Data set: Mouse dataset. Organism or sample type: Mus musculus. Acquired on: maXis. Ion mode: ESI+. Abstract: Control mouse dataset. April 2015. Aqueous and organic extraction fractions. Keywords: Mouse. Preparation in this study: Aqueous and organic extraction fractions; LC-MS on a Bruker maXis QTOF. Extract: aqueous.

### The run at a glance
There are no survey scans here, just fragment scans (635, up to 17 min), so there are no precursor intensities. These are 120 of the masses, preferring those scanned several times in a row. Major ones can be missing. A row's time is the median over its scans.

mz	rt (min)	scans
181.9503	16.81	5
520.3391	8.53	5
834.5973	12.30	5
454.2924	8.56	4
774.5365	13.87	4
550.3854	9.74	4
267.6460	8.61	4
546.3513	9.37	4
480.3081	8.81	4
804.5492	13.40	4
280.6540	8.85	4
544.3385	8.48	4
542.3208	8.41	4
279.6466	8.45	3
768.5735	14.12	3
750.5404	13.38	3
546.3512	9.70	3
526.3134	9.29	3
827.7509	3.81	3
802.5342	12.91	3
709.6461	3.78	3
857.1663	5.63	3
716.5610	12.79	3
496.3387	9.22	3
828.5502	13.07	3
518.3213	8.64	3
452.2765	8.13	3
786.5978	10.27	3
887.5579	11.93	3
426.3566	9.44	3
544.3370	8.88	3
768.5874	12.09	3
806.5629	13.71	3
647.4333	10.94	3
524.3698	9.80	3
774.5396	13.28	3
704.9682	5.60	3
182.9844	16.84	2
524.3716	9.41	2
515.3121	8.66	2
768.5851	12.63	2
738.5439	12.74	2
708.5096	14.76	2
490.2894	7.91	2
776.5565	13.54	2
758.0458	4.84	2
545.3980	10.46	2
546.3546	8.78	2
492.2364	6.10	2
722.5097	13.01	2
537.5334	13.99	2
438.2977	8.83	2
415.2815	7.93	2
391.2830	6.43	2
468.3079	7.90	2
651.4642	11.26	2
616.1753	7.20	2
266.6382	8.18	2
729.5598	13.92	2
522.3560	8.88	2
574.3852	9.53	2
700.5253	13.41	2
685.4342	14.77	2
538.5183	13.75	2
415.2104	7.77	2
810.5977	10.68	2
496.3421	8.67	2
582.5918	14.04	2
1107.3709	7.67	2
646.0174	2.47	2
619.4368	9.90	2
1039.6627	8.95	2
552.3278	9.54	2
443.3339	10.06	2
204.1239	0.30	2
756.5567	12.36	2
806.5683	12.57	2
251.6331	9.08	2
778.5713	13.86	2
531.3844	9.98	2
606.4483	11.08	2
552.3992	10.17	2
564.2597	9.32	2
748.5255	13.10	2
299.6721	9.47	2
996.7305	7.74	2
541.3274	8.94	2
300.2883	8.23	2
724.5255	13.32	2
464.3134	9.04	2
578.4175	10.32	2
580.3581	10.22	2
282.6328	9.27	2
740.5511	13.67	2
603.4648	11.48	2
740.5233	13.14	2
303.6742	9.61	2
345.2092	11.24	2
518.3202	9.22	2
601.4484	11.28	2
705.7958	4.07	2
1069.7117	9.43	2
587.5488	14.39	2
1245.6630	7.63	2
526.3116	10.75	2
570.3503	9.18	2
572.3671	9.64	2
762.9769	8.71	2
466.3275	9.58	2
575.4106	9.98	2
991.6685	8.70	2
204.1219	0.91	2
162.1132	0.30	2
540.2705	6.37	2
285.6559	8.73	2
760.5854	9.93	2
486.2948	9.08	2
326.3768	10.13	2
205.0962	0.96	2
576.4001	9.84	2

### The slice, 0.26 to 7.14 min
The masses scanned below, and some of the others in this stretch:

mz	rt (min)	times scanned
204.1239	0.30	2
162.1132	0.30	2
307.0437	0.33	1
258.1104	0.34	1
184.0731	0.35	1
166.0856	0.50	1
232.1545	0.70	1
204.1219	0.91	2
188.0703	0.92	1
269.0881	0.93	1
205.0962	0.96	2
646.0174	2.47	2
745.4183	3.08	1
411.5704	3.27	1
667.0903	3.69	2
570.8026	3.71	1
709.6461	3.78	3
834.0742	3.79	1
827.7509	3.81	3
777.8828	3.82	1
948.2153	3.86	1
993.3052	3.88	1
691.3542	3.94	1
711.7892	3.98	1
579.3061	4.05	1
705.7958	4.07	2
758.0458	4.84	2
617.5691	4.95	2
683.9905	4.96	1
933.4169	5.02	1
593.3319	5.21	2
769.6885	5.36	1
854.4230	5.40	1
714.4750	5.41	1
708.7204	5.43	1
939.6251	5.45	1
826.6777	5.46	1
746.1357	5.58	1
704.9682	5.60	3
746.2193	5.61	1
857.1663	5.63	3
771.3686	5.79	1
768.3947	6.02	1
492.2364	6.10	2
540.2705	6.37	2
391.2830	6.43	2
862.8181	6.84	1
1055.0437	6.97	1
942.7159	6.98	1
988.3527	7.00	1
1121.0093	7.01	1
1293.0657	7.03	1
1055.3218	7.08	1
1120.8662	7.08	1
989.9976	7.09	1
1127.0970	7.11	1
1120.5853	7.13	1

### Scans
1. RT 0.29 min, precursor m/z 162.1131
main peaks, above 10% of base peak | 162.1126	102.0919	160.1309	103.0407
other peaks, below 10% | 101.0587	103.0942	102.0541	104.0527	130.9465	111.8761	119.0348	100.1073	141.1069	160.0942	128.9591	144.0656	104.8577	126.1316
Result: Ion formula probably C7H16NO3+.

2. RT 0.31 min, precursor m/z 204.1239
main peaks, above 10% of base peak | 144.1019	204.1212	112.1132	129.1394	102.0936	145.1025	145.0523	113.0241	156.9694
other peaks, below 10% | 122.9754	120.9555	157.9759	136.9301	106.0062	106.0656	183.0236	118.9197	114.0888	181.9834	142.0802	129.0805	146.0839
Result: Ion formula probably C9H18NO4+. A better scan would help confirm this.

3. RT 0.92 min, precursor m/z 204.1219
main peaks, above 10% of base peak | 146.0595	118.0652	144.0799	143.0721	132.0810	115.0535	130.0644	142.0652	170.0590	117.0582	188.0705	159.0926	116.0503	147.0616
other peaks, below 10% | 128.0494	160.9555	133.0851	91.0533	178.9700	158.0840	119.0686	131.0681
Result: Ion formula probably C9H18NO4+. The call may need more than this one scan. Some main peaks are unassigned, so the spectrum may be mixed.

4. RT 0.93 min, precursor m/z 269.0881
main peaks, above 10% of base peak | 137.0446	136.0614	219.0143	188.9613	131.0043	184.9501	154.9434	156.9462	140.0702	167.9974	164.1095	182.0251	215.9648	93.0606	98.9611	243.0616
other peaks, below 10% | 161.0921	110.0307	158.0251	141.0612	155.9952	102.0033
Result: Likely formula C10H12N4O5 ([M+H]+, ion C10H13N4O5+). Some main peaks are unassigned, so the spectrum may be mixed.

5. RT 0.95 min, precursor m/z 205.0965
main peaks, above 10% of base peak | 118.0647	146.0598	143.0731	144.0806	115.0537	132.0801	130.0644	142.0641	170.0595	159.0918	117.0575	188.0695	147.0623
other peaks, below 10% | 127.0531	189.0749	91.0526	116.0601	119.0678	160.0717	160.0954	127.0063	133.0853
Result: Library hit: Tryptophan; C11H12N2O2; [M+H]+; NC(Cc1c[nH]c2ccccc12)C(=O)O.
Peak formulas, by exact mass:
- m/z 115.0537 C9H7+ (C2H6N2O2 lost)
- m/z 117.0575 C8H7N+•
- m/z 118.0647 C8H8N+ from *c1c[nH]c2ccccc12
- m/z 127.0531 C10H7+ (CH6N2O2 lost)
- m/z 130.0644 C9H8N+ indolylmethyl (quinolinium)
- m/z 132.0801 C9H10N+ from *Cc1c[nH]c2ccccc12
- m/z 142.0641 C10H8N+ (CH5NO2 lost)
- m/z 143.0731 C10H9N+•
- m/z 144.0806 C10H10N+ (CH3NO2 lost)
- m/z 146.0598 C9H8NO+ (C2H5NO lost)
- m/z 159.0918 C10H11N2+ tryptophan immonium
- m/z 170.0595 C11H8NO+ (H2O + NH3 lost)
- m/z 188.0695 C11H10NO2+ (NH3 lost)

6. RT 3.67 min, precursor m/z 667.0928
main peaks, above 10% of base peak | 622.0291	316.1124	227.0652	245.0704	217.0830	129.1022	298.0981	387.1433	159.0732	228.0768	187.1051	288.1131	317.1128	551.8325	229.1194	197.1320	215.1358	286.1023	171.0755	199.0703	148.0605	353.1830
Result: No formula scored well. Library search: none.

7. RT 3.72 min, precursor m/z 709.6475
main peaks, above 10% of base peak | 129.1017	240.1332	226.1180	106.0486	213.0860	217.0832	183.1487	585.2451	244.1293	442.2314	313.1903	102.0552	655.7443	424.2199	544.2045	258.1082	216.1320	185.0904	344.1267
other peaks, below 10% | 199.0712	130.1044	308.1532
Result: Small ions: 106.0486 C3H8NO3+, 102.0552 C4H8NO2+. No formula scored well. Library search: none.

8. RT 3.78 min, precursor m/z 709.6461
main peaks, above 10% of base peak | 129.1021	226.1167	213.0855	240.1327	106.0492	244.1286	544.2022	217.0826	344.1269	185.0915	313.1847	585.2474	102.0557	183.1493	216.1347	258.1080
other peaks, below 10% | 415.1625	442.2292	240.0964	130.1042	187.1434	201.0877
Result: Small ions: 106.0492 C3H8NO3+, 102.0557 C4H8NO2+. No formula scored well. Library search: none.

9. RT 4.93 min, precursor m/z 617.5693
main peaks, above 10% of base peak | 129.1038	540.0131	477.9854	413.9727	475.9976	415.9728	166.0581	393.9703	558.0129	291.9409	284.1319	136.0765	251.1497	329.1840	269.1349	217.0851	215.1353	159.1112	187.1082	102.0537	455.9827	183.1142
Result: Small ions: 136.0765 C8H10NO+, 102.0537 C4H8NO2+. No formula scored well. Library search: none.

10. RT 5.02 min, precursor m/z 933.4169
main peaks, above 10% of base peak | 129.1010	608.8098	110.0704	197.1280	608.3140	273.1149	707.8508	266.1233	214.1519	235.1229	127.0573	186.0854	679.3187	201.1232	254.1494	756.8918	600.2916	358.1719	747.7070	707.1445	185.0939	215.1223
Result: No formula scored well. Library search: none.

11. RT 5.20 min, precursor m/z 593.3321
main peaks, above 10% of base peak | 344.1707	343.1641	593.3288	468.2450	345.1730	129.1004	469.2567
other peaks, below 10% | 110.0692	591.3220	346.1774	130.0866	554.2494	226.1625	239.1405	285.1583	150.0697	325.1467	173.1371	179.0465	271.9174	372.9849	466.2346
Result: Ion formula probably C33H45N4O6+.
Peak formulas, by exact mass:
- m/z 130.0866 C6H12NO2+
- m/z 285.1583 C17H21N2O2+
- m/z 343.1641 C19H23N2O4+
- m/z 468.2450 C26H34N3O5+
- m/z 469.2567 C28H37O6+
Candidates for C33H44N4O6 [M+H]+, with the chance of each:
- 0.47 Urobilinogen, CCC1=C(C)C(Cc2[nH]c(Cc3[nH]c(CC4NC(=O)C(C)=C4CC)c(C)c3CCC(=O)O)c(CCC(=O)O)c2C)NC1=O
- 0.53 not listed

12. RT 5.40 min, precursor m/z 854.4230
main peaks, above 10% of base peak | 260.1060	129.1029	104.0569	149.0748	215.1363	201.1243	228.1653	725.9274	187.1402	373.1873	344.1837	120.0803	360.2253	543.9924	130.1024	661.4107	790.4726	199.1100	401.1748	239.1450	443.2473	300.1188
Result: Small ions: 129.1029 C6H13N2O+, 120.0803 C8H10N+. No formula scored well. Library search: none.

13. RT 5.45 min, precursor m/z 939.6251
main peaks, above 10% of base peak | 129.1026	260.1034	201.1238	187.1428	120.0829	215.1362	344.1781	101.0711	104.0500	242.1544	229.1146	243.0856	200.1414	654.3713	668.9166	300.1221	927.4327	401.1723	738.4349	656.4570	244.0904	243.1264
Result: Small ions: 129.1026 C6H13N2O+, 104.0500 C7H6N+, 101.0711 C4H9N2O+. No formula scored well. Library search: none.

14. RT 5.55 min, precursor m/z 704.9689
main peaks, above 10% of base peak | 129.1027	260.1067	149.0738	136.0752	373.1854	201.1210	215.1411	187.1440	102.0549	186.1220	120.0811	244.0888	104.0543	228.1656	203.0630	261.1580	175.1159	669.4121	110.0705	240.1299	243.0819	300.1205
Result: Small ions: 129.1027 C6H13N2O+, 120.0811 C8H10N+, 102.0549 C4H8NO2+. No formula scored well. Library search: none.

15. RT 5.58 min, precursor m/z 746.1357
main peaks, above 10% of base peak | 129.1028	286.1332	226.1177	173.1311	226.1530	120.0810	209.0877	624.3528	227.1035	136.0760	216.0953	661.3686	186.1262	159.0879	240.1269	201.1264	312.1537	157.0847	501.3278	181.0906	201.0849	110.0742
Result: Small ions: 129.1028 C6H13N2O+, 120.0810 C8H10N+. No formula scored well. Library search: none.

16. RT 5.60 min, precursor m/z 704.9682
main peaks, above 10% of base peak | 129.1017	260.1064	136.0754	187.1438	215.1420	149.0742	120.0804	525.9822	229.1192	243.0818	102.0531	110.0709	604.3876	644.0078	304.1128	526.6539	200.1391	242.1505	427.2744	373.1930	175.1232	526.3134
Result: Small ions: 120.0804 C8H10N+. No formula scored well. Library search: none.

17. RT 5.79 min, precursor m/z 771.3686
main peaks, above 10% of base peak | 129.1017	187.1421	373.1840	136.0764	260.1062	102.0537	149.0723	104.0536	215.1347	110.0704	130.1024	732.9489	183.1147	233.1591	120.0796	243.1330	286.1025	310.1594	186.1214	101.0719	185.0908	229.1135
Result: Small ions: 136.0764 C8H10NO+, 102.0537 C4H8NO2+, 101.0719 C4H9N2O+. No formula scored well. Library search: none.

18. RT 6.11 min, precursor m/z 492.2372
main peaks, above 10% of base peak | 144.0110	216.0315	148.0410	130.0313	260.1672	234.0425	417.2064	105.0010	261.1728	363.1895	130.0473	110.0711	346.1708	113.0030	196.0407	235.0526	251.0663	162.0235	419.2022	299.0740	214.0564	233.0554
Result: Likely formula C21H37N3O8S ([M+H]+, ion C21H38N3O8S+).
Peak formulas, by exact mass:
- m/z 105.0010 C3H5O2S+
- m/z 110.0711 C5H8N3+
- m/z 113.0030 C3H3N3S+•
- m/z 130.0313 C5H8NOS+
- m/z 144.0110 C5H6NO2S+
- m/z 162.0235 C8H6N2S+•
- m/z 214.0564 C5H12NO8+
- m/z 216.0315 C8H10NO4S+
- m/z 233.0554 C11H9N2O4+
- m/z 234.0425 C8H12NO5S+
- m/z 251.0663 C11H11N2O5+
- m/z 260.1672 C13H26NO2S+
- m/z 299.0740 C13H15O8+
- m/z 363.1895 C19H27N2O5+
- m/z 417.2064 C19H33N2O6S+ (C2H5NO2 lost)
Candidates for C21H37N3O8S [M+H]+, with the chance of each:
- 0.11 CCCCCCCCOC(=O)CCSCC(NC(=O)CCC(N)C(=O)O)C(=O)NCC(=O)O (in silico)
- 0.06 CCCCC(CC)COC(=O)CCSCC(NC(=O)CCC(N)C(=O)O)C(=O)NCC(=O)O (in silico)
- 0.83 not listed

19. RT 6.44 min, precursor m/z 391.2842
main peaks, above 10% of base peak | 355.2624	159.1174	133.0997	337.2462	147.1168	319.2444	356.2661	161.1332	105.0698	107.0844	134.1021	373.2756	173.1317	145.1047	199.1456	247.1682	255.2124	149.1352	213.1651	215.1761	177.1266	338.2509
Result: Ion formula C24H39O4+; adduct and structure open.
Peak formulas, by exact mass:
- m/z 105.0698 C8H9+
- m/z 107.0844 C8H11+
- m/z 133.0997 C10H13+
- m/z 147.1168 C11H15+
- m/z 159.1174 C12H15+
- m/z 161.1332 C12H17+
- m/z 173.1317 C13H17+
- m/z 177.1266 C12H17O+
- m/z 247.1682 C16H23O2+
- m/z 355.2624 C24H35O2+ (2 H2O lost)
- m/z 373.2756 C24H37O3+ (H2O lost)

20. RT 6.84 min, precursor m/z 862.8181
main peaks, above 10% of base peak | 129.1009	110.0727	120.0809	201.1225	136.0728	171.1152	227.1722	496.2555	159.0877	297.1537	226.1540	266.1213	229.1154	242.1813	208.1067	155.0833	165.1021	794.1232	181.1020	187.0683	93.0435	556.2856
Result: Small ions: 120.0809 C8H10N+. No formula scored well. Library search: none.

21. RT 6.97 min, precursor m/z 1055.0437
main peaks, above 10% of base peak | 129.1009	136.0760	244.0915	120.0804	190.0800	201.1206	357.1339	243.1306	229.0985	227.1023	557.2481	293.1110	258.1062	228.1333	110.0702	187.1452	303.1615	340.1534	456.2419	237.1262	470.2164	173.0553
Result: Small ions: 136.0760 C8H10NO+, 120.0804 C8H10N+. No formula scored well. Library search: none.

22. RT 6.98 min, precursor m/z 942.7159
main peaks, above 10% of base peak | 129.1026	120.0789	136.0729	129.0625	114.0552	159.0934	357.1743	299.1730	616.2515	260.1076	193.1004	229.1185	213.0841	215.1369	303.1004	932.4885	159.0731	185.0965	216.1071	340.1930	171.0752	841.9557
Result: Small ions: 129.1026 C6H13N2O+, 114.0552 C5H8NO2+. No formula scored well. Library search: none.

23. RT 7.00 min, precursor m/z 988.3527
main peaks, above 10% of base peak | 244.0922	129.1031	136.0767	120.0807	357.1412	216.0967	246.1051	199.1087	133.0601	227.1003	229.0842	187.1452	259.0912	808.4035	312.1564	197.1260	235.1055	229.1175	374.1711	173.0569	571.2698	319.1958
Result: Small ions: 136.0767 C8H10NO+, 129.1031 C6H13N2O+, 120.0807 C8H10N+. No formula scored well. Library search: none.

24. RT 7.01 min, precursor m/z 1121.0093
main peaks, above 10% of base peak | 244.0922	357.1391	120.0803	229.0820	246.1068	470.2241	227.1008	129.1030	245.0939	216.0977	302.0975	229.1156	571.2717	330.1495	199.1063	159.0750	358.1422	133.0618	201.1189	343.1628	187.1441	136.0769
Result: Small ions: 129.1030 C6H13N2O+, 120.0803 C8H10N+. No formula scored well. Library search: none.

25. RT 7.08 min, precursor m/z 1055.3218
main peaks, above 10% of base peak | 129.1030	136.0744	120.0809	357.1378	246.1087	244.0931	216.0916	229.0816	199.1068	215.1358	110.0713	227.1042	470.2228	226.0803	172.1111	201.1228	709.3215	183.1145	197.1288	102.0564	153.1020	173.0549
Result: Small ions: 129.1030 C6H13N2O+, 120.0809 C8H10N+. No formula scored well. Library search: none.

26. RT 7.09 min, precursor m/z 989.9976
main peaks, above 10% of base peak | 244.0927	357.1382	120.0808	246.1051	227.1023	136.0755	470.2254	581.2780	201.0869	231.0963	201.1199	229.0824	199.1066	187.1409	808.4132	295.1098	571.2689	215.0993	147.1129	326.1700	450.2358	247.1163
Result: Small ions: 120.0808 C8H10N+. No formula scored well. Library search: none.

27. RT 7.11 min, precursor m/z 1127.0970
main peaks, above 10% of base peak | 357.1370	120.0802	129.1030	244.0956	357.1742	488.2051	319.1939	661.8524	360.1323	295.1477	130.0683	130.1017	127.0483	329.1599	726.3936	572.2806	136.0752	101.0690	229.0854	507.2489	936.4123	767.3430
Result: Small ions: 129.1030 C6H13N2O+, 120.0802 C8H10N+. No formula scored well. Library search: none.

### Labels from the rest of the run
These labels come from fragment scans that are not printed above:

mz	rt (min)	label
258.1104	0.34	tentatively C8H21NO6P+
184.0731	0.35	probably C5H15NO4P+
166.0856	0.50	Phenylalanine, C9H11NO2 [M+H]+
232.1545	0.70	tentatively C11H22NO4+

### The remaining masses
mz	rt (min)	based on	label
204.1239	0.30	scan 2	tentatively C9H18NO4+
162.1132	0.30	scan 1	tentatively C7H16NO3+
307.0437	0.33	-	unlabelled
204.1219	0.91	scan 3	tentatively C9H18NO4+ (the spectrum may be mixed)
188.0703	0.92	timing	probably [M+H-NH3]+ of the molecule that gives 205.0962 (putatively Tryptophan)
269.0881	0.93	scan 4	probably C10H12N4O5 [M+H]+ (the spectrum may be mixed)
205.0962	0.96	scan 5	putatively Tryptophan, C11H12N2O2 [M+H]+
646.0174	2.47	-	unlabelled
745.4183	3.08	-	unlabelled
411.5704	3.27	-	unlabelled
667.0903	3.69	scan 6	unlabelled
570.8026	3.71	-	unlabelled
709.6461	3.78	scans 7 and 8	unlabelled
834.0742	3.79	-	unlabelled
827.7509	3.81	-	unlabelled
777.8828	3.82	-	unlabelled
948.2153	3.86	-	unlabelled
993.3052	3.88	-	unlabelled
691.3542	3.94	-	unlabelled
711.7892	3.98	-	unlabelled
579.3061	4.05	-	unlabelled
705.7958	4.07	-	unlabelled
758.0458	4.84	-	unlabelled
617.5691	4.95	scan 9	unlabelled
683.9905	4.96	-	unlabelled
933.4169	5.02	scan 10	unlabelled
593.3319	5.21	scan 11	tentatively C33H45N4O6+
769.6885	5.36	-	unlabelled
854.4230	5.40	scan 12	unlabelled
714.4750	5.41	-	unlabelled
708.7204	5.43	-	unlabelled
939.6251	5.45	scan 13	unlabelled
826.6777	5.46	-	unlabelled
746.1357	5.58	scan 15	unlabelled
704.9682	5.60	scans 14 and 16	unlabelled
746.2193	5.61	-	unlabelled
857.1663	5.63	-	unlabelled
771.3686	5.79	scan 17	unlabelled
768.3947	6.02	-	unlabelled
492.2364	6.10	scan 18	probably C21H37N3O8S [M+H]+
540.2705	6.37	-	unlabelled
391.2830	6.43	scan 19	C24H39O4+
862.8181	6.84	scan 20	unlabelled
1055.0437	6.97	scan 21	unlabelled
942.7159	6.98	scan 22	unlabelled
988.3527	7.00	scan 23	unlabelled
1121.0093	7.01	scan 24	unlabelled
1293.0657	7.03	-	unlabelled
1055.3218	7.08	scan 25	unlabelled
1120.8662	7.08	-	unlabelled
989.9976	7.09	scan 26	unlabelled
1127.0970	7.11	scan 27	unlabelled
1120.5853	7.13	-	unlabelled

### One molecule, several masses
- At 0.96 min, 2 masses probably come from one molecule, putatively Tryptophan (C11H12N2O2): 205.0962 [M+H]+ and 188.0703 [M+H-NH3]+.